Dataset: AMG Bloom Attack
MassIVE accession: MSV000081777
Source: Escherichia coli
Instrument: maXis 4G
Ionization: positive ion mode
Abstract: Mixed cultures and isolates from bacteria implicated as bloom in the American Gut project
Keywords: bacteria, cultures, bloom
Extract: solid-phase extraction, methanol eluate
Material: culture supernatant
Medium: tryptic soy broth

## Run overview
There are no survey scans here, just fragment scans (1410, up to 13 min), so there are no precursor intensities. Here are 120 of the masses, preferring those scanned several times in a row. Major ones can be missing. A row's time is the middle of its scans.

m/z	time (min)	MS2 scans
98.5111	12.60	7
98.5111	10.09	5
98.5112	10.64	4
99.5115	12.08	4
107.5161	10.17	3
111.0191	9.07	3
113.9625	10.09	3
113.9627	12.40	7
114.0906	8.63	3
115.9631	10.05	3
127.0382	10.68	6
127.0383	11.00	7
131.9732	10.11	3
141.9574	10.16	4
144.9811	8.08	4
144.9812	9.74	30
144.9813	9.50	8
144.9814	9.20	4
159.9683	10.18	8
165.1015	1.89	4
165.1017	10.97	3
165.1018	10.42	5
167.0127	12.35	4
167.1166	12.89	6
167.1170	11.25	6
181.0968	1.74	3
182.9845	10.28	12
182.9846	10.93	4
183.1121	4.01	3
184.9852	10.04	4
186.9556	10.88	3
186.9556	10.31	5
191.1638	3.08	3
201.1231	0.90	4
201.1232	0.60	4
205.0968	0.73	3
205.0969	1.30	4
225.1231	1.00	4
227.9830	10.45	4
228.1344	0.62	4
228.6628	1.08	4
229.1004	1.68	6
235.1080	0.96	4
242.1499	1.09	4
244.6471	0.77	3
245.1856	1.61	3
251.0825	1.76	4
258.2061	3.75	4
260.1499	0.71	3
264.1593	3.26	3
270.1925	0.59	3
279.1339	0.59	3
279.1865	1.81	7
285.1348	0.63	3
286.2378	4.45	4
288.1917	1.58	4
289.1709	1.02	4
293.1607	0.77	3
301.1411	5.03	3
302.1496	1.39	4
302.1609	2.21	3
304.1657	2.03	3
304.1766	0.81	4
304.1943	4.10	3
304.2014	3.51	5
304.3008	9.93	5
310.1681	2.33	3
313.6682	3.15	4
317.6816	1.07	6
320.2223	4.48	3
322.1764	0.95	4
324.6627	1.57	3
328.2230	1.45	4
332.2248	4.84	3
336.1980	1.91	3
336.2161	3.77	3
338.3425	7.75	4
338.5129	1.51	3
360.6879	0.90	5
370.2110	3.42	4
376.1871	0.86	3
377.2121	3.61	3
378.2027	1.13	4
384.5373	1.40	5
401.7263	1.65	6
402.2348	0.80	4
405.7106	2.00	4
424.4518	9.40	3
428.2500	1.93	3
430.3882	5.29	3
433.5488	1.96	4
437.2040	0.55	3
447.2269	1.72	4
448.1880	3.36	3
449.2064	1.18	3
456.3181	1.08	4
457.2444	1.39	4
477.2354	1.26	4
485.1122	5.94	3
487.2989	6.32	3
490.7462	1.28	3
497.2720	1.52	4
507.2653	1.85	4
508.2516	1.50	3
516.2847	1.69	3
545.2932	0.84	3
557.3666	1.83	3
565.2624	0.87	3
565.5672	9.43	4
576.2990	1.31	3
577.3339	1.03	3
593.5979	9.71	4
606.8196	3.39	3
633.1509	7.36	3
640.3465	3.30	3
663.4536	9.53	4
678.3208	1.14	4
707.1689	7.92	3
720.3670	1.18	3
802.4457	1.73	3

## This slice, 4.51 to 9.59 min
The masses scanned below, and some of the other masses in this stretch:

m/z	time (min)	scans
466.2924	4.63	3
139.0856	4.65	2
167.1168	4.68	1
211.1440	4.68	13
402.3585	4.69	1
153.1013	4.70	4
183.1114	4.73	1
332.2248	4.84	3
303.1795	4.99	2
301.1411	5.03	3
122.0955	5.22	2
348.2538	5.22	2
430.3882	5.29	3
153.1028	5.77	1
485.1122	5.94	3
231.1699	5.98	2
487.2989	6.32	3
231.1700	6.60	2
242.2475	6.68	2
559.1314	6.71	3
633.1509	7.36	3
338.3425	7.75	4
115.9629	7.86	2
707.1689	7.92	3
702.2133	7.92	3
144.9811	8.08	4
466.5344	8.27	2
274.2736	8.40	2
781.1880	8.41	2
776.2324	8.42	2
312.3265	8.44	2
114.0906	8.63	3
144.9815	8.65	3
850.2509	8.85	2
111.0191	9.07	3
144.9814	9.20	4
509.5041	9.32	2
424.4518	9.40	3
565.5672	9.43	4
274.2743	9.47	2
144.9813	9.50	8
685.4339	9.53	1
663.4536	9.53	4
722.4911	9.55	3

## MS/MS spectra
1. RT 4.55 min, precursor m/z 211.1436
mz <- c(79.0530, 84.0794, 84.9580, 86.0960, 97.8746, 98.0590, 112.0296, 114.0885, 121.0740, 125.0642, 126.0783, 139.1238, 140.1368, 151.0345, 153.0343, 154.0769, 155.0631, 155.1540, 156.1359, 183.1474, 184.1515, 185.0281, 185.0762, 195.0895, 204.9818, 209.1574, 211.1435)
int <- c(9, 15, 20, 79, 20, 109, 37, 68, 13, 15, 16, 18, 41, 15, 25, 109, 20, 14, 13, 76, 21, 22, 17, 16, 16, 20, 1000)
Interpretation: Tentatively Cyclo(proline-leucine), CC(C)CC1NC(=O)C2CCCN2C1=O or a related isomer (C11H18N2O2, [M+H]+).

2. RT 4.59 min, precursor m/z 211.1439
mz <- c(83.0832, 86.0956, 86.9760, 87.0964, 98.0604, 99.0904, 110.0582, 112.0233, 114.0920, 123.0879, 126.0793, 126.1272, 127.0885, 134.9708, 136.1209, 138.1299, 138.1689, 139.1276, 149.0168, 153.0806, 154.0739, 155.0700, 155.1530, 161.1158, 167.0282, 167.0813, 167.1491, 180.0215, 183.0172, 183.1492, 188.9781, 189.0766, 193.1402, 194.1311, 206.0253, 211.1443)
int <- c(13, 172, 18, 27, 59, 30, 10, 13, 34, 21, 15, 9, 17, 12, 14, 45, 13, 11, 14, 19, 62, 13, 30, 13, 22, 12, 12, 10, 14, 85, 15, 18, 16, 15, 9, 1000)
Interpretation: Tentatively Cyclo(proline-leucine), CC(C)CC1NC(=O)C2CCCN2C1=O or a related isomer (C11H18N2O2, [M+H]+). Likely class: Carboxylic acids and derivatives.
Assigned peaks:
  m/z 211.1443 precursor
  m/z 183.1492 C10H19N2O+ loss of CO
  m/z 167.0813 C8H11N2O2+ loss of C3H8
  m/z 155.1530 C9H19N2+ loss of C2O2
  m/z 126.1272 C8H16N+ loss of C3H3NO2
  m/z 110.0582 C6H8NO+
  m/z 99.0904 C5H11N2+
  m/z 98.0604 C5H8NO+
  m/z 86.0956 C5H12N+

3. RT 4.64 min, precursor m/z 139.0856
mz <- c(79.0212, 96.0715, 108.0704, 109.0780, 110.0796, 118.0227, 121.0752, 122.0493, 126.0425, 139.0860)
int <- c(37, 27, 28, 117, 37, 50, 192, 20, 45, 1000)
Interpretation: Composition C7H11N2O+; not identified further. A better scan would help confirm this.

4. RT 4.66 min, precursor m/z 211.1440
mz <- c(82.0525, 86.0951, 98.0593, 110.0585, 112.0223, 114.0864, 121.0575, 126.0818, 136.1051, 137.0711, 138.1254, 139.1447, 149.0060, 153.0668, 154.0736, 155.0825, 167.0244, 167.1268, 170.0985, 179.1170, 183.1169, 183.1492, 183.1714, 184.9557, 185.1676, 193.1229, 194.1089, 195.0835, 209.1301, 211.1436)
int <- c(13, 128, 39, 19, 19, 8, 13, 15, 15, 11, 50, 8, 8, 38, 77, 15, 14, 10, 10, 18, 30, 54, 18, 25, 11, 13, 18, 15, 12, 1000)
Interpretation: Tentatively Cyclo(proline-leucine), CC(C)CC1NC(=O)C2CCCN2C1=O or a related isomer (C11H18N2O2, [M+H]+). Likely class: Carboxylic acids and derivatives.
Assigned peaks:
  m/z 211.1436 precursor
  m/z 183.1492 C10H19N2O+ loss of CO
  m/z 179.1170 C10H15N2O+ loss of CH4O
  m/z 154.0736 C7H10N2O2+•
  m/z 137.0711 C7H9N2O+ loss of C4H10O
  m/z 110.0585 C6H8NO+
  m/z 98.0593 C5H8NO+
  m/z 86.0951 C5H12N+

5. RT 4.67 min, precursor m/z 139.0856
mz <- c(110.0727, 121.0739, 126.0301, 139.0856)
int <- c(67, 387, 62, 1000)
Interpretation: Best ion formula, uncertain: C7H11N2O+. A better scan would help confirm this.

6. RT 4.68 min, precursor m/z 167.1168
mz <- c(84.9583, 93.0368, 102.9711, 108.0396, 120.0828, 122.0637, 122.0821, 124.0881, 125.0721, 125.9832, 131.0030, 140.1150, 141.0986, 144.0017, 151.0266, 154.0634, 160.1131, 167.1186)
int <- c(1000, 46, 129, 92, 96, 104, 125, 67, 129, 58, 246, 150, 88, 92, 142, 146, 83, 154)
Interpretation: Best ion formula, uncertain: C9H15N2O+. A better scan would help confirm this. Much of the strong signal is not assigned to this ion.

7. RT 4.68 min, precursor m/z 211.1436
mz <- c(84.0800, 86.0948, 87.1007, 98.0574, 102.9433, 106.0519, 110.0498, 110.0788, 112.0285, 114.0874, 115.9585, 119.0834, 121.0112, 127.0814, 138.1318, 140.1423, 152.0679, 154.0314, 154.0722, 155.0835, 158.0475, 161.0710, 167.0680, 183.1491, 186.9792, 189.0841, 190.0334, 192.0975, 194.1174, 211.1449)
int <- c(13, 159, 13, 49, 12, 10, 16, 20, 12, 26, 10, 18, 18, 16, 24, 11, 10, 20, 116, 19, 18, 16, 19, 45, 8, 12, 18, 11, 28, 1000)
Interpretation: Fragments with one fitting formula: 140.1423 C9H18N+, 86.0948 C5H12N+, 84.0800 C5H10N+. Possible markers: 86.0948 (leucine or isoleucine immonium).

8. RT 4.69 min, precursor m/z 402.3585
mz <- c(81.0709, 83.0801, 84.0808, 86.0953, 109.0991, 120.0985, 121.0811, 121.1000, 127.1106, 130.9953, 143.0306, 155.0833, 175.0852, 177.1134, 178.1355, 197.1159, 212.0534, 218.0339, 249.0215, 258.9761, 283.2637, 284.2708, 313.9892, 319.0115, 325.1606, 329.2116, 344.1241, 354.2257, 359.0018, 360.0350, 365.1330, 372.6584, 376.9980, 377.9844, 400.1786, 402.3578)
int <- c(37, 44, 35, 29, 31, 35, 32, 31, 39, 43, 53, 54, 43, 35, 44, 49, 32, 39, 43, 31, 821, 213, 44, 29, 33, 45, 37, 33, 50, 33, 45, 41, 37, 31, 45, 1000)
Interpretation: Best ion formula, uncertain: C23H48NO4+.

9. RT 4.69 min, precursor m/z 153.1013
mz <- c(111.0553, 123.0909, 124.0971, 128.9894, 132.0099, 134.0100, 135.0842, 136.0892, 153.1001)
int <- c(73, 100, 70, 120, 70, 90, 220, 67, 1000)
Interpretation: Best ion formula, uncertain: C8H13N2O+. A better scan would help confirm this.

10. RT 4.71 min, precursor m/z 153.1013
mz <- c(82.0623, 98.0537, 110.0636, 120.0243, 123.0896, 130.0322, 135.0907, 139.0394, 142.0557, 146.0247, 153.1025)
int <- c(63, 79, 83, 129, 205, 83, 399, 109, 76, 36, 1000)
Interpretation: Best ion formula, uncertain: C8H13N2O+.

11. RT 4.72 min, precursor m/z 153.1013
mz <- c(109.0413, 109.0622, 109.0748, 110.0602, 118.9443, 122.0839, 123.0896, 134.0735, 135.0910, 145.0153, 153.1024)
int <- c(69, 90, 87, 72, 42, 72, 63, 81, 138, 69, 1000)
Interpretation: Best ion formula, uncertain: C8H13N2O+.

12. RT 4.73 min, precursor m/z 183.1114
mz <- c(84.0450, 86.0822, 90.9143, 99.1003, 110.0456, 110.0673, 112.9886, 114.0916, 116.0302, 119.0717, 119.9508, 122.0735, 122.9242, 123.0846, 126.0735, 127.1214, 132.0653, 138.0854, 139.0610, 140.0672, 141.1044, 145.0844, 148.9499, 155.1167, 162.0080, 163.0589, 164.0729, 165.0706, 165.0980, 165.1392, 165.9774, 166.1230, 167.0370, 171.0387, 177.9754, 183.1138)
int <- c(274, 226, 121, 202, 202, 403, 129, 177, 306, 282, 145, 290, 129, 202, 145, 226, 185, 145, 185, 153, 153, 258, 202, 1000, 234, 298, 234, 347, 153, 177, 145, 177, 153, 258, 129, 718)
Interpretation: Best ion formula, uncertain: C9H15N2O2+. A better scan would help confirm this.

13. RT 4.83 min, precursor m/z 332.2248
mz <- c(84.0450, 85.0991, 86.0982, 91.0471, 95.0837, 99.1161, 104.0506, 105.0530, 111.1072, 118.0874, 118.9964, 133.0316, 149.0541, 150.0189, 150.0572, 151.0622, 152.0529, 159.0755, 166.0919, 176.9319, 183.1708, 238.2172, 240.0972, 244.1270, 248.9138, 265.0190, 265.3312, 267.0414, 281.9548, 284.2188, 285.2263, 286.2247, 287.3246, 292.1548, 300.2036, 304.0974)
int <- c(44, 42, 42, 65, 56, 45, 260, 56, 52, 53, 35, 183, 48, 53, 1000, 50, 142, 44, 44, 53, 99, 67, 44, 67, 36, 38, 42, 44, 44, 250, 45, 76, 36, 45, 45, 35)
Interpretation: Tentatively Met-C12:0, CCCCCCCCCCCC(=O)NC(CCSC)C(=O)O or a related isomer (C17H33NO3S, [M+H]+). Likely class: Carboxylic acids and derivatives.
Assigned peaks:
  m/z 284.2188 C16H30NO3+ loss of CH4S
  m/z 152.0529 C8H10NS+
  m/z 150.0572 C5H12NO2S+
  m/z 133.0316 C5H9O2S+
  m/z 99.1161 C7H15+
  m/z 95.0837 C7H11+
  m/z 84.0450 C4H6NO+

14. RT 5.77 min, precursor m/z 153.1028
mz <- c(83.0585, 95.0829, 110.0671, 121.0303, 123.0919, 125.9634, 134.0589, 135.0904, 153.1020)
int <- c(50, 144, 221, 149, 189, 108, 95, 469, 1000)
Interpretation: Best ion formula, uncertain: C8H13N2O+.

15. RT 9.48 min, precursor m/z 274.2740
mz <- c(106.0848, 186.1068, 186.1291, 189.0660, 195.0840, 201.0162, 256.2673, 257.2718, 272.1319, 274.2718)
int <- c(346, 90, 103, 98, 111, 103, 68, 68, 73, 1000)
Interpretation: Composition C16H36NO2+; not identified further.

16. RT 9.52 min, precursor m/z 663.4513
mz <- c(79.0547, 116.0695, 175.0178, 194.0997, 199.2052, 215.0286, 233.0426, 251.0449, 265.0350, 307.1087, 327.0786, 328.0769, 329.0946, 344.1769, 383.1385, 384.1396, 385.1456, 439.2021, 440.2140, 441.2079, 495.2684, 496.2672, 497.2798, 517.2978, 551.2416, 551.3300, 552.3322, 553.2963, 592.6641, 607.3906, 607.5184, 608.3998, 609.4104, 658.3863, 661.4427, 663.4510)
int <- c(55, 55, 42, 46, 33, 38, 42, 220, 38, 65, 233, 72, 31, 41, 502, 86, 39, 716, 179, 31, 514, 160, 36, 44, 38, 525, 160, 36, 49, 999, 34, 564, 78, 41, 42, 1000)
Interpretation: Tentatively Tris(2,4-di-tert-butylphenyl)phosphate, CC(C)(C)c1ccc(OP(=O)(Oc2ccc(C(C)(C)C)cc2C(C)(C)C)Oc2ccc(C(C)(C)C)cc2C(C)(C)C)c(C(C)(C)C)c1 or a related isomer (C42H63O4P, [M+H]+). Likely class: Organic phosphoric acids and derivatives.
Assigned peaks:
  m/z 663.4510 precursor
  m/z 607.3906 C38H56O4P+ loss of C4H8
  m/z 496.2672 C30H41O4P+•
  m/z 439.2021 C26H32O4P+
  m/z 383.1385 C22H24O4P+
  m/z 251.0449 C12H12O4P+
  m/z 79.0547 C6H7+
Structure candidates for C42H63O4P [M+H]+, most likely first:
  Tris(2,4-di-tert-butylphenyl)phosphate, CC(C)(C)c1ccc(OP(=O)(Oc2ccc(C(C)(C)C)cc2C(C)(C)C)Oc2ccc(C(C)(C)C)cc2C(C)(C)C)c(C(C)(C)C)c1 0.35
  other 0.65

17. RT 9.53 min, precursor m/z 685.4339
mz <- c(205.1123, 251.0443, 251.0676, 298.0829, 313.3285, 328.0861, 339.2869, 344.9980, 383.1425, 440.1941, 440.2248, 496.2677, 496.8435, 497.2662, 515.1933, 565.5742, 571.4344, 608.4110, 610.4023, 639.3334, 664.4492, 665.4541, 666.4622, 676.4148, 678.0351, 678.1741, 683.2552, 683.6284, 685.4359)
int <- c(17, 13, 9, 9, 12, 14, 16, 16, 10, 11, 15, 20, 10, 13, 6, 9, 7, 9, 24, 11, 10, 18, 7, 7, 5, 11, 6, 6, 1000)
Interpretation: Appears at about the same time as scan 16, and the two masses fit one molecule, C42H63O4P, as [M+H]+ there and [M+Na]+ here. So this ion is probably C42H63NaO4P+.

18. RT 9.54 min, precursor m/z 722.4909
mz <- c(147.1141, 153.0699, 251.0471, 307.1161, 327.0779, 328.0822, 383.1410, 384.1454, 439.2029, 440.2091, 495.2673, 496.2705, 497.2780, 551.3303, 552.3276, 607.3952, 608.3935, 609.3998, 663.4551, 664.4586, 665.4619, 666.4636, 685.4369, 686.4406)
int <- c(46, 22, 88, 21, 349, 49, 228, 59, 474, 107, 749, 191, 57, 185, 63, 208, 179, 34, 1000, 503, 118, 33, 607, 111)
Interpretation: Best ion formula, uncertain: C44H69NO5P+.

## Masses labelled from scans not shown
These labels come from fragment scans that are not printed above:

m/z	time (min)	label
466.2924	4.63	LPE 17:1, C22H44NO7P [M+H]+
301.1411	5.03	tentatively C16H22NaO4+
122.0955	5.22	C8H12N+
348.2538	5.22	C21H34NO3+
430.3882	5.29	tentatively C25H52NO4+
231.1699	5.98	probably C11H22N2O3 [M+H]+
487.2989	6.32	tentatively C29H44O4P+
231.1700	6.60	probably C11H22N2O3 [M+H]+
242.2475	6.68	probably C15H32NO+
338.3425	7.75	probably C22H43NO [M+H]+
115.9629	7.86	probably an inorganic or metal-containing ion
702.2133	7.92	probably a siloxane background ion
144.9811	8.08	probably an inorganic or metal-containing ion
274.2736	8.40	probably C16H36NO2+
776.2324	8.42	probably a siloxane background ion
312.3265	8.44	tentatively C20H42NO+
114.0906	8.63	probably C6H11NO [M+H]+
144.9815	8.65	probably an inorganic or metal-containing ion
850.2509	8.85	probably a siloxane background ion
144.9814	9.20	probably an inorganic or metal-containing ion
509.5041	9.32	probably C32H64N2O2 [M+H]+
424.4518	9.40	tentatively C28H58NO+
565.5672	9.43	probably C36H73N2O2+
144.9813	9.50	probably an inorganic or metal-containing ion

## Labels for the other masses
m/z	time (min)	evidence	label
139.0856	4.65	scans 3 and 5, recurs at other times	probably C7H11N2O+ (perhaps background, or a peak's tail)
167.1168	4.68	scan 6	tentatively C9H15N2O+ (the spectrum may be mixed)
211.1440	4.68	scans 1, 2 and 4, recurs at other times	tentatively Cyclo(proline-leucine) or an isomer, C11H18N2O2 [M+H]+ (perhaps background, or a peak's tail)
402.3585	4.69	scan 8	tentatively C23H48NO4+
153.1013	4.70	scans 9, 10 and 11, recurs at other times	tentatively C8H13N2O+ (perhaps background, or a peak's tail)
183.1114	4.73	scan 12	tentatively C9H15N2O2+
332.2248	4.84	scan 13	tentatively Met-C12:0 or an isomer, C17H33NO3S [M+H]+
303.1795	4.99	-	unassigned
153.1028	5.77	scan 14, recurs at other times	tentatively C8H13N2O+ (perhaps background, or a peak's tail)
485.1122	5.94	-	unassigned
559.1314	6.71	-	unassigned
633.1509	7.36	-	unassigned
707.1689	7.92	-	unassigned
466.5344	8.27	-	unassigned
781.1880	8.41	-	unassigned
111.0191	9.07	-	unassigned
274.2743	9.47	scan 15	probably C16H36NO2+
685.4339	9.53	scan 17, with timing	probably [M+Na]+ of the molecule that gives 663.4536 (tentatively Tris(2,4-di-tert-butylphenyl)phosphate or an isomer), usually a lab contaminant
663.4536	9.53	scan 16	tentatively Tris(2,4-di-tert-butylphenyl)phosphate or an isomer, C42H63O4P [M+H]+, usually a lab contaminant
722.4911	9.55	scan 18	tentatively C44H69NO5P+

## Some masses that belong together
- At 9.53 min, 2 masses probably come from one molecule, tentatively Tris(2,4-di-tert-butylphenyl)phosphate or an isomer (C42H63O4P), usually a lab contaminant: 663.4536 [M+H]+ and 685.4339 [M+Na]+.